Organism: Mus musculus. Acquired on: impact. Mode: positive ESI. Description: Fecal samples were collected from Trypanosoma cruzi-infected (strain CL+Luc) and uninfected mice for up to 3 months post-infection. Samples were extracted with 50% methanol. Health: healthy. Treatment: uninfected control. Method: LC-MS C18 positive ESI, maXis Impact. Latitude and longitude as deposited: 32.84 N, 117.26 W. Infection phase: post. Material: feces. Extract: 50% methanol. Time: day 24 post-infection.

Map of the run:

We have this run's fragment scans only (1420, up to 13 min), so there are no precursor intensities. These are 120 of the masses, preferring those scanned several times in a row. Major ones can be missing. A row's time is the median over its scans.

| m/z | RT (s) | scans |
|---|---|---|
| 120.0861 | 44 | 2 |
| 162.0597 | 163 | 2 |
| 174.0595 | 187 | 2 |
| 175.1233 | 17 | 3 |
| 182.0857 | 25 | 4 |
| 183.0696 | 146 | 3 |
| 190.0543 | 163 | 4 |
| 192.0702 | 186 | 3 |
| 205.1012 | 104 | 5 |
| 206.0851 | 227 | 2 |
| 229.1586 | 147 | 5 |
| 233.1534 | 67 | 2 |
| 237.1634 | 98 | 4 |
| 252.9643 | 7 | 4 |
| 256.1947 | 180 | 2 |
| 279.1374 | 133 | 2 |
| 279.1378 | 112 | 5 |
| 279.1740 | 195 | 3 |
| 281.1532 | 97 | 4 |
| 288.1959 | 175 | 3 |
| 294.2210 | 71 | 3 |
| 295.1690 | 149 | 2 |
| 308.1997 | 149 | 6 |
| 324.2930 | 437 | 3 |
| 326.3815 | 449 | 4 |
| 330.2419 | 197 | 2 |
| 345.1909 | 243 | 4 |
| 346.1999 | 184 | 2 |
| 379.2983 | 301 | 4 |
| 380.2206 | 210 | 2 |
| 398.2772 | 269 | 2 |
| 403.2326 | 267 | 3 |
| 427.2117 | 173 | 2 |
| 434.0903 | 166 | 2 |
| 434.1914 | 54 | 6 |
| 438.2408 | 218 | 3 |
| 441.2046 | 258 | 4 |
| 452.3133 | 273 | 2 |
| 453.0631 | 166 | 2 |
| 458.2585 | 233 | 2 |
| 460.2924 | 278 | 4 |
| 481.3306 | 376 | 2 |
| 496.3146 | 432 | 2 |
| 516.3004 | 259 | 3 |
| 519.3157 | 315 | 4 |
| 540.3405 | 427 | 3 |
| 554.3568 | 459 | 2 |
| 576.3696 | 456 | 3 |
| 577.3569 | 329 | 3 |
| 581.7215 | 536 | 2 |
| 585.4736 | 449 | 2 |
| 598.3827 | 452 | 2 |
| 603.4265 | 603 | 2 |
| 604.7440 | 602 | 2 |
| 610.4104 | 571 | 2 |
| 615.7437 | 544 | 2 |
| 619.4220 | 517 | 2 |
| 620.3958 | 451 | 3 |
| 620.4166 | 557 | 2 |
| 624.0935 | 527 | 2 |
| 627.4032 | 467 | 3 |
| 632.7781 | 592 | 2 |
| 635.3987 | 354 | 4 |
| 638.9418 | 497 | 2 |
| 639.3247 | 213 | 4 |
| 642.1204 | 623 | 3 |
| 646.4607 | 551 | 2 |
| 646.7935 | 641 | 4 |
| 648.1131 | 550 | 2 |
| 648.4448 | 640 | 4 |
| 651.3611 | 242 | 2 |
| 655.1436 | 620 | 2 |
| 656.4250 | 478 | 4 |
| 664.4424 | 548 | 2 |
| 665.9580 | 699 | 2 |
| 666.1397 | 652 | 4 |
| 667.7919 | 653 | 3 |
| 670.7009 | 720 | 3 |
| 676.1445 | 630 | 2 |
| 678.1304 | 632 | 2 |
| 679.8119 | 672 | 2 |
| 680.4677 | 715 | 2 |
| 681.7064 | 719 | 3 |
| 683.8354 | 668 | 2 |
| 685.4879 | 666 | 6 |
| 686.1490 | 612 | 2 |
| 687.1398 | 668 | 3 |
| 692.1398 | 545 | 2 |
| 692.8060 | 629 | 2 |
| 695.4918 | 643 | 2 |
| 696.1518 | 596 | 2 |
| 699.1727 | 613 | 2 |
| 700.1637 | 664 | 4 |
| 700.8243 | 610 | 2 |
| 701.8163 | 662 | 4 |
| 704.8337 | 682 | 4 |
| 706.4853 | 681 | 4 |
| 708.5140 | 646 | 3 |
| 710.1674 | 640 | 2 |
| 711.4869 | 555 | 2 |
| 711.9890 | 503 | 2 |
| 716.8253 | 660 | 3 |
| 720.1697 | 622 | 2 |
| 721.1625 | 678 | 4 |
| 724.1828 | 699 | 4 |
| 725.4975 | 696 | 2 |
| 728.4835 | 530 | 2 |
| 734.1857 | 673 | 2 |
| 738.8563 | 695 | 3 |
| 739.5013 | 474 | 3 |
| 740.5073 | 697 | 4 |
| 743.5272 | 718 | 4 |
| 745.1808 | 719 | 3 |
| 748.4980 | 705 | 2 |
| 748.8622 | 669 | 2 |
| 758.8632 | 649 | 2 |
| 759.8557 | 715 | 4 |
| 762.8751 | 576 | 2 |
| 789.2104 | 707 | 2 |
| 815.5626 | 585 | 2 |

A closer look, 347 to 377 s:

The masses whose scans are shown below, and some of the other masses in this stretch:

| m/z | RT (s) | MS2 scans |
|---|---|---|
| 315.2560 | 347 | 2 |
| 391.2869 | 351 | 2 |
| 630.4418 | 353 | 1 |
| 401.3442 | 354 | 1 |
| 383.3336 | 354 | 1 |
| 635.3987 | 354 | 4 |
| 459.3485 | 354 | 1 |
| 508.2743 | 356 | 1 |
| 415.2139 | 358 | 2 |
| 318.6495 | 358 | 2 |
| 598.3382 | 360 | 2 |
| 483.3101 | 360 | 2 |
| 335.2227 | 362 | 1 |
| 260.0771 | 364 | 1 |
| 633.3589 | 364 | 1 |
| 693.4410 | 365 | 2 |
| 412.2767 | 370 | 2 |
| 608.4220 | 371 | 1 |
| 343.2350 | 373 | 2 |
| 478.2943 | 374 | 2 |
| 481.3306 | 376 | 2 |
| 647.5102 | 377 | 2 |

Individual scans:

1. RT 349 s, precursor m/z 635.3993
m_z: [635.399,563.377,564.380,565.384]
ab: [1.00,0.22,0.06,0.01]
Likely formula C30H60O12 ([M+Na]+, ion C30H60NaO12+). Another ion of the same compound would help confirm this. Estimated probability 0.90.

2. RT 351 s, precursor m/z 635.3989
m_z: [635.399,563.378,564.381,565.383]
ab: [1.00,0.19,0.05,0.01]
Likely formula C30H60O12 ([M+Na]+, ion C30H60NaO12+). Another ion of the same compound would help confirm this. Estimated probability 0.90.

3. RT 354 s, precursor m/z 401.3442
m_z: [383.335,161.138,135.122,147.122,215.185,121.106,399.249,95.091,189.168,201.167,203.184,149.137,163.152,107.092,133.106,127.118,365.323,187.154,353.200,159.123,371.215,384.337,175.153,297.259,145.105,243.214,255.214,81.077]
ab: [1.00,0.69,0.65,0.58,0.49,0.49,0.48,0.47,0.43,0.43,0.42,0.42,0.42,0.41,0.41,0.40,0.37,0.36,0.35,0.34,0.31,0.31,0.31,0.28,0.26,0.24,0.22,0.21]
Ion formula C27H45O2+; adduct and structure open. Some main peaks are unassigned, so the spectrum may be mixed.

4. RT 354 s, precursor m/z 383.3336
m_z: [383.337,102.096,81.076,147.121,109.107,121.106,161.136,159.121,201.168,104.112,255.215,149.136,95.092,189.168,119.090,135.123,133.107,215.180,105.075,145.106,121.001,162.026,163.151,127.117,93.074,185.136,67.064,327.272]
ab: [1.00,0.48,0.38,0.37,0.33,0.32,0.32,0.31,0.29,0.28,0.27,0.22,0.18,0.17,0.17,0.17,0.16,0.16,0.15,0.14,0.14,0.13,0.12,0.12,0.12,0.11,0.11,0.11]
Tentative composition C27H43O+. Some main peaks are unassigned, so the spectrum may be mixed.

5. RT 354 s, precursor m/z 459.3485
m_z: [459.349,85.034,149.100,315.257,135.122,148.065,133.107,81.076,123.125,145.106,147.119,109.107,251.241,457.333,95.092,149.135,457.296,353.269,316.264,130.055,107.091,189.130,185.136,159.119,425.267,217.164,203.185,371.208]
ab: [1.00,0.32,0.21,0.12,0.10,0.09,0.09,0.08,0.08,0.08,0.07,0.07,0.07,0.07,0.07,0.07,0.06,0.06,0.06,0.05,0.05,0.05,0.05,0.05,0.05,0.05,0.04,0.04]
Tentative composition C29H47O4+. This scan alone may not settle the call.

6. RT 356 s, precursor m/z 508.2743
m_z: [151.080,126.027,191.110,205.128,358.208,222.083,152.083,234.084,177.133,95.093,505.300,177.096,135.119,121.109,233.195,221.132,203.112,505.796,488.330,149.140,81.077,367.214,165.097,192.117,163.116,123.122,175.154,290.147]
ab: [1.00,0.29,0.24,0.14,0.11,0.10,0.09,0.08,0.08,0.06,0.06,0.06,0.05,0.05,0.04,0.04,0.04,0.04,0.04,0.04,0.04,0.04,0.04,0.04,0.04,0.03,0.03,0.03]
Likely formula C27H41NO6S ([M+H]+, ion C27H42NO6S+). Estimated probability 0.86. Likely class: Prenol lipids.
Structure candidates for C27H41NO6S [M+H]+, most likely first: CC(=CCCC1(C)CCc2cc(O)c(C)c(C)c2O1)CCC=C(C)CCC(=O)NCCS(=O)(=O)O (in silico): 21%; none of these: 79%
Peaks: 358.208: C18H32NO4S+; 233.195: C13H29OS+; 221.132: C17H17+; 205.128: C10H21O2S+; 203.112: C10H19O2S+; 191.110: C9H19O2S+; 177.133: C9H21OS+; 177.096: C8H17O2S+; 151.080: C6H15O2S+

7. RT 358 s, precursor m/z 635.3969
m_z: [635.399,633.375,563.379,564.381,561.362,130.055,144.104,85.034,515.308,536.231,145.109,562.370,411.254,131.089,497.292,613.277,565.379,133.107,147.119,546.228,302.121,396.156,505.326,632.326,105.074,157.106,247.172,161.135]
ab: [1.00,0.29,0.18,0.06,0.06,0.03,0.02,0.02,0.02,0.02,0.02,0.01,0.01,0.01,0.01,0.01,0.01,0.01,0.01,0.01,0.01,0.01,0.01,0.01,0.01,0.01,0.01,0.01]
Tentative composition C30H60NaO12+. Another ion of the same compound would help confirm this.

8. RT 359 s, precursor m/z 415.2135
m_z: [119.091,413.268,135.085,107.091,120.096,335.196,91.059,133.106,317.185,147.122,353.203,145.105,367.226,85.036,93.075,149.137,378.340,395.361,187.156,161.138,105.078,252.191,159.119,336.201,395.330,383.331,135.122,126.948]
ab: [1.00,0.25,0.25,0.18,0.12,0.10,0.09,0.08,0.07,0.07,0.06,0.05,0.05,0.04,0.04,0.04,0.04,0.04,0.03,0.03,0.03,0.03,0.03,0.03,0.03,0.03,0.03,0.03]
Likely formula C24H30O6 ([M+H]+, ion C24H31O6+).

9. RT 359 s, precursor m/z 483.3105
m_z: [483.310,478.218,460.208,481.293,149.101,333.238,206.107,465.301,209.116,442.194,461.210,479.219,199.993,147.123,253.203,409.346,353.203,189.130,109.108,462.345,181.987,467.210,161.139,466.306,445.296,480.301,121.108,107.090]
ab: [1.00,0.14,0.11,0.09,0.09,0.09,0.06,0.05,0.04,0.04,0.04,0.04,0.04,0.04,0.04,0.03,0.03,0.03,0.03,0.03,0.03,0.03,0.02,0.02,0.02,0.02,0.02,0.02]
Losses from the precursor: H2O to 465.301. By mass alone: 161.139 C6H17N4O+.

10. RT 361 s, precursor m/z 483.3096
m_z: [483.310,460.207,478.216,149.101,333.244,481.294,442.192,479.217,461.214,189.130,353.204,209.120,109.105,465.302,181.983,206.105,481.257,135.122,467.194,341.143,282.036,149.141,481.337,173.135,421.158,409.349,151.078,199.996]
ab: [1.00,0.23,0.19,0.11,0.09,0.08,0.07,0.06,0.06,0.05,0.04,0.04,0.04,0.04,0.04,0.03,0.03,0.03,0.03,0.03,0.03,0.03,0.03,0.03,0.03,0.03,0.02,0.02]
Losses from the precursor: H2O to 465.302. By mass alone: 149.141 C5H17N4O+.

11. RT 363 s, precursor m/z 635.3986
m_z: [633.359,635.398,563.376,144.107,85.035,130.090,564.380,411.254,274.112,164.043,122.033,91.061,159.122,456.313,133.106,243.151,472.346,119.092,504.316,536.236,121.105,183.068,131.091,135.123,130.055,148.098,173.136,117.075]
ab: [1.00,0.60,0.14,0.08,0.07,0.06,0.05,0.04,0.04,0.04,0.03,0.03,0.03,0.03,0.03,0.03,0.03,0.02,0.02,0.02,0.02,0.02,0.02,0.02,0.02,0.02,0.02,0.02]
Tentative composition C30H60NaO12+. Another ion of the same compound would help confirm this.

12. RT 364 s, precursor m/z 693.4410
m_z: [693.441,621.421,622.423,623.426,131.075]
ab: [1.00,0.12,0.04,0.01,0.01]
Likely formula C33H66O13 ([M+Na]+, ion C33H66NaO13+). Another ion of the same compound would help confirm this. Estimated probability 0.87.

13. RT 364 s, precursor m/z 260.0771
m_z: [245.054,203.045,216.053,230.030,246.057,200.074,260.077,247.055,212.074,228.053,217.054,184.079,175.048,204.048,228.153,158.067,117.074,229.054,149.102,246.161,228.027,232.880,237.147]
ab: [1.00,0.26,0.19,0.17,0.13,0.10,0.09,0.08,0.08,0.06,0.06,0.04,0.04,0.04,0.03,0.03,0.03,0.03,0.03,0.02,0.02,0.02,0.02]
Formula candidates: C10H14NO7+ 0.57; C11H18NO2S2+ 0.34. If right, neutral C10H13NO7, [M+H]+. If C10H14NO7+: peaks explained: 230.030 C8H8NO7+, 228.053 C9H10NO6+, 216.053 C8H10NO6+.

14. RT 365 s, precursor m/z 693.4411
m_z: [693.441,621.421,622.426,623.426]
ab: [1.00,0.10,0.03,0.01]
Likely formula C33H66O13 ([M+Na]+, ion C33H66NaO13+). Another ion of the same compound would help confirm this. Estimated probability 0.89.

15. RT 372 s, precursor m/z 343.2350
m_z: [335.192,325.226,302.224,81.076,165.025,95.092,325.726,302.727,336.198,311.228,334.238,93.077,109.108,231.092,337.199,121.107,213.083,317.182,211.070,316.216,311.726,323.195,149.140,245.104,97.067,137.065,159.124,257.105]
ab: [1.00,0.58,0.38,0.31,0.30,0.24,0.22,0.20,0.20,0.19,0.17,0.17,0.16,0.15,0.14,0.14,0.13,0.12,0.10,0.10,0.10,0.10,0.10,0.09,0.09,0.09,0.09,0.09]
Losses from the precursor: H2O to 325.226. By mass alone: 149.140 C5H17N4O+.

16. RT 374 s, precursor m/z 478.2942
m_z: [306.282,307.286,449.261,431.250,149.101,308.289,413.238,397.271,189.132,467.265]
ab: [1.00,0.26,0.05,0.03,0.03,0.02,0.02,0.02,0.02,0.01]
Tentatively GP-NAE 18:2, CCCCCC=CCC=CCCCCCCCC(=O)NCCOP(=O)(O)OCC(O)CO or a related isomer (C23H44NO7P, [M+H]+). Estimated probability 0.53. Likely class: Glycerophospholipids.
Peaks: 306.282: C20H36NO+

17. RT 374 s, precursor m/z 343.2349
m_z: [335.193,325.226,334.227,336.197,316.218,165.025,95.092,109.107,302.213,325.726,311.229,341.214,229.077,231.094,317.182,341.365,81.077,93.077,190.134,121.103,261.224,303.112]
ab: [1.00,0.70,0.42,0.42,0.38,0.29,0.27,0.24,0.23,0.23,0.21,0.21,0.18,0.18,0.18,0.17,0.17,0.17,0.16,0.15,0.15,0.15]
Losses from the precursor: H2O to 325.226. By mass alone: 121.103 C9H13+.

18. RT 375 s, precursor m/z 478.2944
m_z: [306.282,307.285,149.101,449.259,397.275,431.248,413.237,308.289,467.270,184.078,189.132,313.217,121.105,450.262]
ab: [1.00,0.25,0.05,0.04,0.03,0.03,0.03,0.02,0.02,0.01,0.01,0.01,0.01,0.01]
Tentatively GP-NAE 18:2, CCCCCC=CCC=CCCCCCCCC(=O)NCCOP(=O)(O)OCC(O)CO or a related isomer (C23H44NO7P, [M+H]+). Estimated probability 0.53. Likely class: Glycerophospholipids.
Peaks: 306.282: C20H36NO+

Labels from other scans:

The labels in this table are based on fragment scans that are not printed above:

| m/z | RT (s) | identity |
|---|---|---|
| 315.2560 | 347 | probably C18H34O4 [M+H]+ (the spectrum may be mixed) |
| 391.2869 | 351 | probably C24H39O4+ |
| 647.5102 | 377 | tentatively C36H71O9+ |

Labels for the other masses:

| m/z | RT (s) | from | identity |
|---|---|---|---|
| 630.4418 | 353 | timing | probably [M+NH4]+ of the molecule that gives 635.3987 (C30H60O12) |
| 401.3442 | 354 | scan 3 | probably C27H45O2+ (the spectrum may be mixed) |
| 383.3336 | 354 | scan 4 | tentatively C27H43O+ (the spectrum may be mixed) |
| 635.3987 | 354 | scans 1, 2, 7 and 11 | probably C30H60O12 [M+Na]+ |
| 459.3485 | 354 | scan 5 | tentatively C29H47O4+ |
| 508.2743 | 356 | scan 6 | probably C27H41NO6S [M+H]+ |
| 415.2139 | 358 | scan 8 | probably C24H30O6 [M+H]+ |
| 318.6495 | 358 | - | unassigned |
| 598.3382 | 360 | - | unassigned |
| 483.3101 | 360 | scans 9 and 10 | unassigned |
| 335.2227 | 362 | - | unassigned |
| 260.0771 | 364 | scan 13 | unassigned |
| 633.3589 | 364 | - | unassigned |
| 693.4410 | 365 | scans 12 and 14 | probably C33H66O13 [M+Na]+ |
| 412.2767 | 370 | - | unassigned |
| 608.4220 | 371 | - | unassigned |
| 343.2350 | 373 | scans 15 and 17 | unassigned |
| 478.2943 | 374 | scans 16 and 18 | tentatively GP-NAE 18:2 or an isomer, C23H44NO7P [M+H]+ |
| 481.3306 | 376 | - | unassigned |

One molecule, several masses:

- At 354 s, 2 masses probably come from one molecule, C30H60O12: 635.3987 [M+Na]+ and 630.4418 [M+NH4]+.